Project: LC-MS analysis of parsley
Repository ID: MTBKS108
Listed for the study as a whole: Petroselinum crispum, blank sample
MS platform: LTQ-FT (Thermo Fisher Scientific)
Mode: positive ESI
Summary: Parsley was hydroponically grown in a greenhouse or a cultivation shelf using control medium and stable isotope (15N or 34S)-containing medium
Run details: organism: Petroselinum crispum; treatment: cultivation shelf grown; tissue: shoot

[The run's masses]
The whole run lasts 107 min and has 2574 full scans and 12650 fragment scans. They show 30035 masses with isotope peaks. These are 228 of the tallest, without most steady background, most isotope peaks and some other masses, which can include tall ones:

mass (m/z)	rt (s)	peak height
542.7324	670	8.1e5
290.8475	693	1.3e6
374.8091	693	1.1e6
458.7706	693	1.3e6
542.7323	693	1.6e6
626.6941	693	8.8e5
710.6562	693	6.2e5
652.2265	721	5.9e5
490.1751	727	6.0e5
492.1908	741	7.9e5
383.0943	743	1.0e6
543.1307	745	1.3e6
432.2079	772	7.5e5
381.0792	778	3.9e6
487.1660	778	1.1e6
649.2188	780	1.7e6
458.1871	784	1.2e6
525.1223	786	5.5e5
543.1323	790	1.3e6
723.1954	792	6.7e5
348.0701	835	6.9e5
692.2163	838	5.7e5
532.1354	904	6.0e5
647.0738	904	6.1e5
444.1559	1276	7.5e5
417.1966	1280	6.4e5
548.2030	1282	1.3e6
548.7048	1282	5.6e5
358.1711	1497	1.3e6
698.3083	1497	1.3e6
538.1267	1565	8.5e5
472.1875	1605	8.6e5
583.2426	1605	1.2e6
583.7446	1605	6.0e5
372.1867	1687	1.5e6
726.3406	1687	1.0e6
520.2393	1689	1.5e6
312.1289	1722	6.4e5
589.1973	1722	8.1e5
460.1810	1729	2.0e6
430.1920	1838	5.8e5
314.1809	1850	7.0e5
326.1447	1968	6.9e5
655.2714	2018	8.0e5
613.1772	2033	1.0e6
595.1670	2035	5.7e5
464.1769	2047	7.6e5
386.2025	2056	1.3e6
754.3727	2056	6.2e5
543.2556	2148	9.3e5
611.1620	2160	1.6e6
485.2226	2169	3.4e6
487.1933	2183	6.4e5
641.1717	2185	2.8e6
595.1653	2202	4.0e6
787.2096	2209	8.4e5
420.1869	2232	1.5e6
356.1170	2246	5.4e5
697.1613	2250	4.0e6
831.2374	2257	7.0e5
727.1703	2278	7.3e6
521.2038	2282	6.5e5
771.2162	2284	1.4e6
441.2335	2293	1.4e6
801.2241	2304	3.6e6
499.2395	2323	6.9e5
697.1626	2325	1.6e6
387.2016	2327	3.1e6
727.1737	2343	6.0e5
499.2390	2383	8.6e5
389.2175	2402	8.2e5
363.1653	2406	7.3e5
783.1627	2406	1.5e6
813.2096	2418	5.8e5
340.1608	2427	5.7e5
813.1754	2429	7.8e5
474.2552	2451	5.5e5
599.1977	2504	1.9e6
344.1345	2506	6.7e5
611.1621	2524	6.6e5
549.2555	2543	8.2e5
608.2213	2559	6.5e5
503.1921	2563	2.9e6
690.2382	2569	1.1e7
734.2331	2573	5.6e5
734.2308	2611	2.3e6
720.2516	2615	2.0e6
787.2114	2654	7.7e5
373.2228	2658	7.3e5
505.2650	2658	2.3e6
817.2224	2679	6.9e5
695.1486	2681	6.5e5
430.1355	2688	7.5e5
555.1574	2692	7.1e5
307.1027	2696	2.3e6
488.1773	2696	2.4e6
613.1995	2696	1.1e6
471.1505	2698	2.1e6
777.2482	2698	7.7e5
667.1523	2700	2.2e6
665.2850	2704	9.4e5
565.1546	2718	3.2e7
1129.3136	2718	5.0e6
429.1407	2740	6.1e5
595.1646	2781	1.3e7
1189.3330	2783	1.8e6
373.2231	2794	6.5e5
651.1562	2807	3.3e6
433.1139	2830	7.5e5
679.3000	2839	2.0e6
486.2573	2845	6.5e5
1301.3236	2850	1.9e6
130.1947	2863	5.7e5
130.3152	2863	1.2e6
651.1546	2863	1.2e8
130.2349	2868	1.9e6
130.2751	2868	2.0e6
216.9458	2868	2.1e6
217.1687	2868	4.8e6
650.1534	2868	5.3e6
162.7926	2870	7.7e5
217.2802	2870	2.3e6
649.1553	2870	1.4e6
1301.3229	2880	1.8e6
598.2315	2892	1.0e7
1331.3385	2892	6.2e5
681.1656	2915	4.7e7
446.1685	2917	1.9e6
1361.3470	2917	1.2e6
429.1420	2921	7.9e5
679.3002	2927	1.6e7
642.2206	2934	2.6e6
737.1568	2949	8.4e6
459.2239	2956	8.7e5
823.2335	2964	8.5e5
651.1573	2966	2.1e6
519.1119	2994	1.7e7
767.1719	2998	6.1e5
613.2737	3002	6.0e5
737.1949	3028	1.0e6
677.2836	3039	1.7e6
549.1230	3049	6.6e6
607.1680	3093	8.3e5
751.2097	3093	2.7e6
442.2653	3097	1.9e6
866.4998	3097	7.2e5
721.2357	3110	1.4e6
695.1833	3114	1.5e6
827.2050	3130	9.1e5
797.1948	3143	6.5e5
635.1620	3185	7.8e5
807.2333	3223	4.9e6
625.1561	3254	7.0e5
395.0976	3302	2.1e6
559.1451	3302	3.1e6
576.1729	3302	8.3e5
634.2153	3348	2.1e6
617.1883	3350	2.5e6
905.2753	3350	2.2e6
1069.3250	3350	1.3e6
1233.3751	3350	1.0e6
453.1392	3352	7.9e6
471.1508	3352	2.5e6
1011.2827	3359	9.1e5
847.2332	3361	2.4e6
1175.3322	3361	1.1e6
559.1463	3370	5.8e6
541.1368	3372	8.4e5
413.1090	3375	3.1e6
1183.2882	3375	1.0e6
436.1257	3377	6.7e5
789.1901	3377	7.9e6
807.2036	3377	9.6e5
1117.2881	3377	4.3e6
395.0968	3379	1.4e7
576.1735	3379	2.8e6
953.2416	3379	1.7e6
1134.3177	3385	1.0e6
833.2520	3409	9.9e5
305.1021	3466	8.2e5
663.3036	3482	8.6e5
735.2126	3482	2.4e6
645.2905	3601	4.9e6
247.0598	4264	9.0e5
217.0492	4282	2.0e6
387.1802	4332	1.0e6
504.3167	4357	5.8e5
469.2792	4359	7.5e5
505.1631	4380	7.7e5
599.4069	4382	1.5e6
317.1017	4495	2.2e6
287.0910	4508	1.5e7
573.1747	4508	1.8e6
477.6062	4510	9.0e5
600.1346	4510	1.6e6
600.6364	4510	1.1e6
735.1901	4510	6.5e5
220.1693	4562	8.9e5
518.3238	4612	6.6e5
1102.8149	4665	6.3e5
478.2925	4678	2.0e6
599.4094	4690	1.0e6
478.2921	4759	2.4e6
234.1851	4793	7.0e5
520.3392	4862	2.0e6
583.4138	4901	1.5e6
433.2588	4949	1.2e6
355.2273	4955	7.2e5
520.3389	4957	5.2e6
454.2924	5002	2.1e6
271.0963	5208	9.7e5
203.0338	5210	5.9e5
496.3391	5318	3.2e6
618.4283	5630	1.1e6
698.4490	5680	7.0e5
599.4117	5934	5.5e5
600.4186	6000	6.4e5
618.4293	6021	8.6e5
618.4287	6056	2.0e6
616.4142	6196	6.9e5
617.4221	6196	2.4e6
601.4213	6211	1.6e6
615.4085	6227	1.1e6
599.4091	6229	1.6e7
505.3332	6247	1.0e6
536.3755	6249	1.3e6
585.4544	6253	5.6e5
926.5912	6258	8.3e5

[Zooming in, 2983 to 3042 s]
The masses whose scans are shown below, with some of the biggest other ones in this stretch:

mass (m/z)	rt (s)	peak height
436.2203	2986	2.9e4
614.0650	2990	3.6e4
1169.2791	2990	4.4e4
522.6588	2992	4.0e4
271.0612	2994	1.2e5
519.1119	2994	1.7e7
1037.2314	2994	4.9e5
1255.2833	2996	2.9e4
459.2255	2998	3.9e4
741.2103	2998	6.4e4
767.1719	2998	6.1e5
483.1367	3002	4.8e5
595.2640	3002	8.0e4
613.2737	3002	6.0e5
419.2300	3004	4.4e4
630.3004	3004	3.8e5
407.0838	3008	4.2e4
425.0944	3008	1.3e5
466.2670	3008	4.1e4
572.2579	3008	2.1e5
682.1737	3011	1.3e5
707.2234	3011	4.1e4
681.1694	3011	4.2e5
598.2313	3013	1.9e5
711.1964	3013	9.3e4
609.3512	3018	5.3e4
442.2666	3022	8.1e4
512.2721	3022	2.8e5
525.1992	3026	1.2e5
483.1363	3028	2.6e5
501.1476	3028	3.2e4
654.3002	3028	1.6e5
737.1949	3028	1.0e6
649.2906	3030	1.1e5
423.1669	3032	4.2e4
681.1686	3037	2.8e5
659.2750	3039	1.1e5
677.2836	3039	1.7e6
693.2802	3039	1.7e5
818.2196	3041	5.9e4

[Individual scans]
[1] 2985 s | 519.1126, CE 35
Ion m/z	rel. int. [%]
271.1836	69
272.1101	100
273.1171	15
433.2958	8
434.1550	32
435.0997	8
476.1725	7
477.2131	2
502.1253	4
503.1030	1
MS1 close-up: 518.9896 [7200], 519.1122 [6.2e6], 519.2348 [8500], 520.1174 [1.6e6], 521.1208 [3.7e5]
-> Best ion formula, uncertain: C24H23O13+. A better scan would help confirm this.

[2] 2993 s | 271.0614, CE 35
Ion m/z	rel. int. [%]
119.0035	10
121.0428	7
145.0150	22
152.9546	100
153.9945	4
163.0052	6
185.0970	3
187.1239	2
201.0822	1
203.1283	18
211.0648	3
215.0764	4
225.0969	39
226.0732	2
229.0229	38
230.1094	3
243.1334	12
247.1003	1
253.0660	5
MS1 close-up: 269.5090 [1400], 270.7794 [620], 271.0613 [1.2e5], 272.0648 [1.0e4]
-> Best ion formula, uncertain: C15H11O5+. A better scan would help confirm this.

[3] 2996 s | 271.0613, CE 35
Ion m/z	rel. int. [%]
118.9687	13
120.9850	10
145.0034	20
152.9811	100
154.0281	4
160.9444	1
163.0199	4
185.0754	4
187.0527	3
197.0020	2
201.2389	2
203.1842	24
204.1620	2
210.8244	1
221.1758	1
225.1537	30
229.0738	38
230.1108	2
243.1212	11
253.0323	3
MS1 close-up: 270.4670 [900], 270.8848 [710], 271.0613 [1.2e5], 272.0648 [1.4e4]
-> Best ion formula, uncertain: C15H11O5+. A better scan would help confirm this.

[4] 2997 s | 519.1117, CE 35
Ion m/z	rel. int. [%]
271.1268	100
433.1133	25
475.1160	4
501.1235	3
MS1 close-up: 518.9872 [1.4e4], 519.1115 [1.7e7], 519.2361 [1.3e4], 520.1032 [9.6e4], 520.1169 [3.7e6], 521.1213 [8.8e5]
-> Best ion formula, uncertain: C24H23O13+. A better scan would help confirm this. Some main peaks are unassigned, so the spectrum may be mixed.

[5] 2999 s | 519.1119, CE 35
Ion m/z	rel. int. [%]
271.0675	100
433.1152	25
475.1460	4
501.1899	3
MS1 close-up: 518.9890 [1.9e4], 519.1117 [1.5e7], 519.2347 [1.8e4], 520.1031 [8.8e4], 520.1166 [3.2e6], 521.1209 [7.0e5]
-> Best ion formula, uncertain: C24H23O13+. A better scan would help confirm this.

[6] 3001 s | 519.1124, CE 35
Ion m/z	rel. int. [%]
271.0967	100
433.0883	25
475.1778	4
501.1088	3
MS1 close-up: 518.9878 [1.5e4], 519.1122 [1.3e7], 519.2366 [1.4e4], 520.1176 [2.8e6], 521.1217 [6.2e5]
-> Best ion formula, uncertain: C24H23O13+. A better scan would help confirm this. Confidence 0.88.
Ranked candidates: Pelargonidin 3-O-(6-O-malonyl-glucoside), O=C(O)CC(=O)OCC1OC(Oc2cc3c(O)cc(O)cc3[o+]c2-c2ccc(O)cc2)C(O)C(O)C1O as [M]+, p=0.07 | Malonylgenistin, O=C(O)CC(=O)OCC1OC(Oc2cc(O)c3c(=O)c(-c4ccc(O)cc4)coc3c2)C(O)C(O)C1O as [M+H]+, p=0.03 | something else, p=0.90
Peaks: 271.0967 = C16H15O4+

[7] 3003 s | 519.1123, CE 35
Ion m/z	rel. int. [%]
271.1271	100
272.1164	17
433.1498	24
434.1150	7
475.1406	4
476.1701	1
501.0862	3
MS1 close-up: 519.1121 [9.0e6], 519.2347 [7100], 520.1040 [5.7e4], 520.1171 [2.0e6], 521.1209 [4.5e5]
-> Best ion formula, uncertain: C24H23O13+. A better scan would help confirm this. Some main peaks are unassigned, so the spectrum may be mixed.

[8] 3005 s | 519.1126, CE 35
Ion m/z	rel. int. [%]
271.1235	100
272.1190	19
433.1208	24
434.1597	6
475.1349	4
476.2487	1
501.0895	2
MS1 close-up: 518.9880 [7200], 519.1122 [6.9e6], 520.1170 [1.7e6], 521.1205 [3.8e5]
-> Best ion formula, uncertain: C24H23O13+. A better scan would help confirm this. Some main peaks are unassigned, so the spectrum may be mixed.

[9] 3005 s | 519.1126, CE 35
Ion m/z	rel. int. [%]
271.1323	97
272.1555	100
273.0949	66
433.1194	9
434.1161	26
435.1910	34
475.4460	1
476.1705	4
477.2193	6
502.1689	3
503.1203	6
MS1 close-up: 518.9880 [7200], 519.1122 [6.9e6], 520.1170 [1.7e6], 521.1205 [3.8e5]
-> Best ion formula, uncertain: C24H23O13+. A better scan would help confirm this. Confidence 0.88.
Ranked candidates: Pelargonidin 3-O-(6-O-malonyl-glucoside), O=C(O)CC(=O)OCC1OC(Oc2cc3c(O)cc(O)cc3[o+]c2-c2ccc(O)cc2)C(O)C(O)C1O as [M]+, p=0.07 | Malonylgenistin, O=C(O)CC(=O)OCC1OC(Oc2cc(O)c3c(=O)c(-c4ccc(O)cc4)coc3c2)C(O)C(O)C1O as [M+H]+, p=0.03 | something else, p=0.90
Peaks: 271.1323 = C17H19O3+

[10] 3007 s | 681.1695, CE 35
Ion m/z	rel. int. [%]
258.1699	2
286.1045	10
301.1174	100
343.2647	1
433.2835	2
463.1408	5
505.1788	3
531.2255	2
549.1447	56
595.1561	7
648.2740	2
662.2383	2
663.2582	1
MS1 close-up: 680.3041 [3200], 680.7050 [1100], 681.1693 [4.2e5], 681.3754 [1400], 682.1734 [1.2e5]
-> Best ion formula, uncertain: C30H33O18+. A better scan would help confirm this. Some main peaks are unassigned, so the spectrum may be mixed.

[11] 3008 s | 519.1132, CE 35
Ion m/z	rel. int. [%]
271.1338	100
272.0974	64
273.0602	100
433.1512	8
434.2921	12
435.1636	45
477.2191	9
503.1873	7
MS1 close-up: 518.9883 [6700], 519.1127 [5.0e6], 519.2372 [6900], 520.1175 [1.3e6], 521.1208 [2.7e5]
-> Best ion formula, uncertain: C24H23O13+. A better scan would help confirm this. Confidence 0.88.
Ranked candidates: Pelargonidin 3-O-(6-O-malonyl-glucoside), O=C(O)CC(=O)OCC1OC(Oc2cc3c(O)cc(O)cc3[o+]c2-c2ccc(O)cc2)C(O)C(O)C1O as [M]+, p=0.07 | Malonylgenistin, O=C(O)CC(=O)OCC1OC(Oc2cc(O)c3c(=O)c(-c4ccc(O)cc4)coc3c2)C(O)C(O)C1O as [M+H]+, p=0.03 | something else, p=0.90
Peaks: 271.1338 = C17H19O3+ | 273.0602 = C11H13O8+

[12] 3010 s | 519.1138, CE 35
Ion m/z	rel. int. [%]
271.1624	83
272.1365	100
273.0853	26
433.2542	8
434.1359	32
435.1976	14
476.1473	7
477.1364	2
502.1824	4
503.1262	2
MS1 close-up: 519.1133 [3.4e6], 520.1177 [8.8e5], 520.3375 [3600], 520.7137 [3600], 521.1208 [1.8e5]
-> Best ion formula, uncertain: C24H23O13+. A better scan would help confirm this. Some main peaks are unassigned, so the spectrum may be mixed.

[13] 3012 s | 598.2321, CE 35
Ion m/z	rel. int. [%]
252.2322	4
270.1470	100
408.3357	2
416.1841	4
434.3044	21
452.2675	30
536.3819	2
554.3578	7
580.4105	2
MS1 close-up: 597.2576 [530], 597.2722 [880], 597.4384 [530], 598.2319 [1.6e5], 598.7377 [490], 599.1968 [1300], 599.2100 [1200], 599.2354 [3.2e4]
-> Ranked ion formulas (unconfirmed): C28H42NO9P2+ 0.08. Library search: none.

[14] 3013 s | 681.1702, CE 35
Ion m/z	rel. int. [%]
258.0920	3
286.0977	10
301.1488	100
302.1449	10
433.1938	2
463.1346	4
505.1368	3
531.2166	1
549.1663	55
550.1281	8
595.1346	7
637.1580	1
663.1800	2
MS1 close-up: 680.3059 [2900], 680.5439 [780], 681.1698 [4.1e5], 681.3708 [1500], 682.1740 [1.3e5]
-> Ranked ion formulas (unconfirmed): C36H29N2O12+ 0.17. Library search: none.

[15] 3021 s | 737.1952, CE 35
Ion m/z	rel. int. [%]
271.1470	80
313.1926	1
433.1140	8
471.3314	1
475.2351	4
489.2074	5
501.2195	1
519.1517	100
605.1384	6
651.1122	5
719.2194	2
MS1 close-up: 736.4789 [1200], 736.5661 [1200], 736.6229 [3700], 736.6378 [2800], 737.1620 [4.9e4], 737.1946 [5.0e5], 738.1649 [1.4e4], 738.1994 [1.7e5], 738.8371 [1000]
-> Ranked ion formulas (unconfirmed): C34H38KN2O14+ 0.17. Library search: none.

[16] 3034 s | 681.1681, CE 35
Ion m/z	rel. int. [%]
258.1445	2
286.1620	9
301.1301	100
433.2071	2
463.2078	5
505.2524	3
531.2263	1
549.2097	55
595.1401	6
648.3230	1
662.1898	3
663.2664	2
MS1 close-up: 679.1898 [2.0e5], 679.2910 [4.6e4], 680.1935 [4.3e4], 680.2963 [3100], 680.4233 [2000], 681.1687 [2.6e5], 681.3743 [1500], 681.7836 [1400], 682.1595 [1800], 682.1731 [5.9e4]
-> Best ion formula, uncertain: C30H33O18+. A better scan would help confirm this.

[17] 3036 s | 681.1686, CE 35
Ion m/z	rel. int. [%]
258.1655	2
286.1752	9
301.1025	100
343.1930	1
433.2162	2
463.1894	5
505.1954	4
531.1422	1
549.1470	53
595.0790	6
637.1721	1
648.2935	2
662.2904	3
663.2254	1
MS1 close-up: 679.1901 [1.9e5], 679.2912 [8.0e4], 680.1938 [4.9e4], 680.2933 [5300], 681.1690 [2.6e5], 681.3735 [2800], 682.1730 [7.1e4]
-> Best ion formula, uncertain: C30H33O18+. A better scan would help confirm this. Confidence 0.73.
Ranked candidates for C30H32O18 [M+H]+: Chrysoeriol 7-O-(6''-malonyl-apiosyl-glucoside), COc1cc(-c2cc(=O)c3c(O)cc(OC4OC(COC(=O)CC(=O)O)C(O)C(O)C4OC4OCC(O)(CO)C4O)cc3o2)ccc1O, p=0.10 | something else, p=0.90
Peaks: 301.1025 = C24H13+ | 549.1470 = C22H29O16+

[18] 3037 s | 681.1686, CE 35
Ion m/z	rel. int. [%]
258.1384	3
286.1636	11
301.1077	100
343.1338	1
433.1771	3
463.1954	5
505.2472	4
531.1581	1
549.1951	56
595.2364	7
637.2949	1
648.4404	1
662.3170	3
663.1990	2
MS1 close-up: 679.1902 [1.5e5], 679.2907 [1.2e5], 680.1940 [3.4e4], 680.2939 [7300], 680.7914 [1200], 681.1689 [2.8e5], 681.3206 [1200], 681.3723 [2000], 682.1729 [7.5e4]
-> Best ion formula, uncertain: C30H33O18+. A better scan would help confirm this. Confidence 0.73.
Ranked candidates for C30H32O18 [M+H]+: Chrysoeriol 7-O-(6''-malonyl-apiosyl-glucoside), COc1cc(-c2cc(=O)c3c(O)cc(OC4OC(COC(=O)CC(=O)O)C(O)C(O)C4OC4OCC(O)(CO)C4O)cc3o2)ccc1O, p=0.10 | something else, p=0.90
Peaks: 301.1077 = C17H17O5+ | 549.1951 = C27H33O12+

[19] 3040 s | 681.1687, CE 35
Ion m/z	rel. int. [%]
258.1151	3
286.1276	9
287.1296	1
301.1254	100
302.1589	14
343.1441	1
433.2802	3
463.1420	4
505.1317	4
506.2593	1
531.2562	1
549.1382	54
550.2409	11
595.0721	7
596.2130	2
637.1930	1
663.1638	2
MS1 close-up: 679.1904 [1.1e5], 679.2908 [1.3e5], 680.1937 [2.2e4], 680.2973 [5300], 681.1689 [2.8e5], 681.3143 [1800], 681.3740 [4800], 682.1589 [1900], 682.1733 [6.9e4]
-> Best ion formula, uncertain: C30H33O18+. A better scan would help confirm this.

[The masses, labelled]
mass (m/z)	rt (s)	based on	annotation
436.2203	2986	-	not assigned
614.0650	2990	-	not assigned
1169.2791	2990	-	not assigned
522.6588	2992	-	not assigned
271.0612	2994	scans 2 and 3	tentatively C15H11O5+
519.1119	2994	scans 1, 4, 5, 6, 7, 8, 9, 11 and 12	tentatively C24H23O13+
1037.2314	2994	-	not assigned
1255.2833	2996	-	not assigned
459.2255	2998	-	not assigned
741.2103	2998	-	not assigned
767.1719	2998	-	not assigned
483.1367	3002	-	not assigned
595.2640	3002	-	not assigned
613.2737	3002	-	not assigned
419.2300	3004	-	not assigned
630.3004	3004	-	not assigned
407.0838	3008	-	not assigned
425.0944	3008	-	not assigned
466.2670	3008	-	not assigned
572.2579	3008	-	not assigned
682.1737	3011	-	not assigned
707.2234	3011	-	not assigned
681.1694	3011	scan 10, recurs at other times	tentatively C30H33O18+ (the spectrum may be mixed) (perhaps background, or a peak's tail)
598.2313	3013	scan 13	not assigned
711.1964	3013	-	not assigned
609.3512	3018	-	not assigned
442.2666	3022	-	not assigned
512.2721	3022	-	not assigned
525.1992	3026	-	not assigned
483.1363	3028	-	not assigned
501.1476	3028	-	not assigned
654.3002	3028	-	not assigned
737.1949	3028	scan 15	not assigned
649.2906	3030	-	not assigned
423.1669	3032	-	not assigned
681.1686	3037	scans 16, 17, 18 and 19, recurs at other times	tentatively C30H33O18+ (perhaps background, or a peak's tail)
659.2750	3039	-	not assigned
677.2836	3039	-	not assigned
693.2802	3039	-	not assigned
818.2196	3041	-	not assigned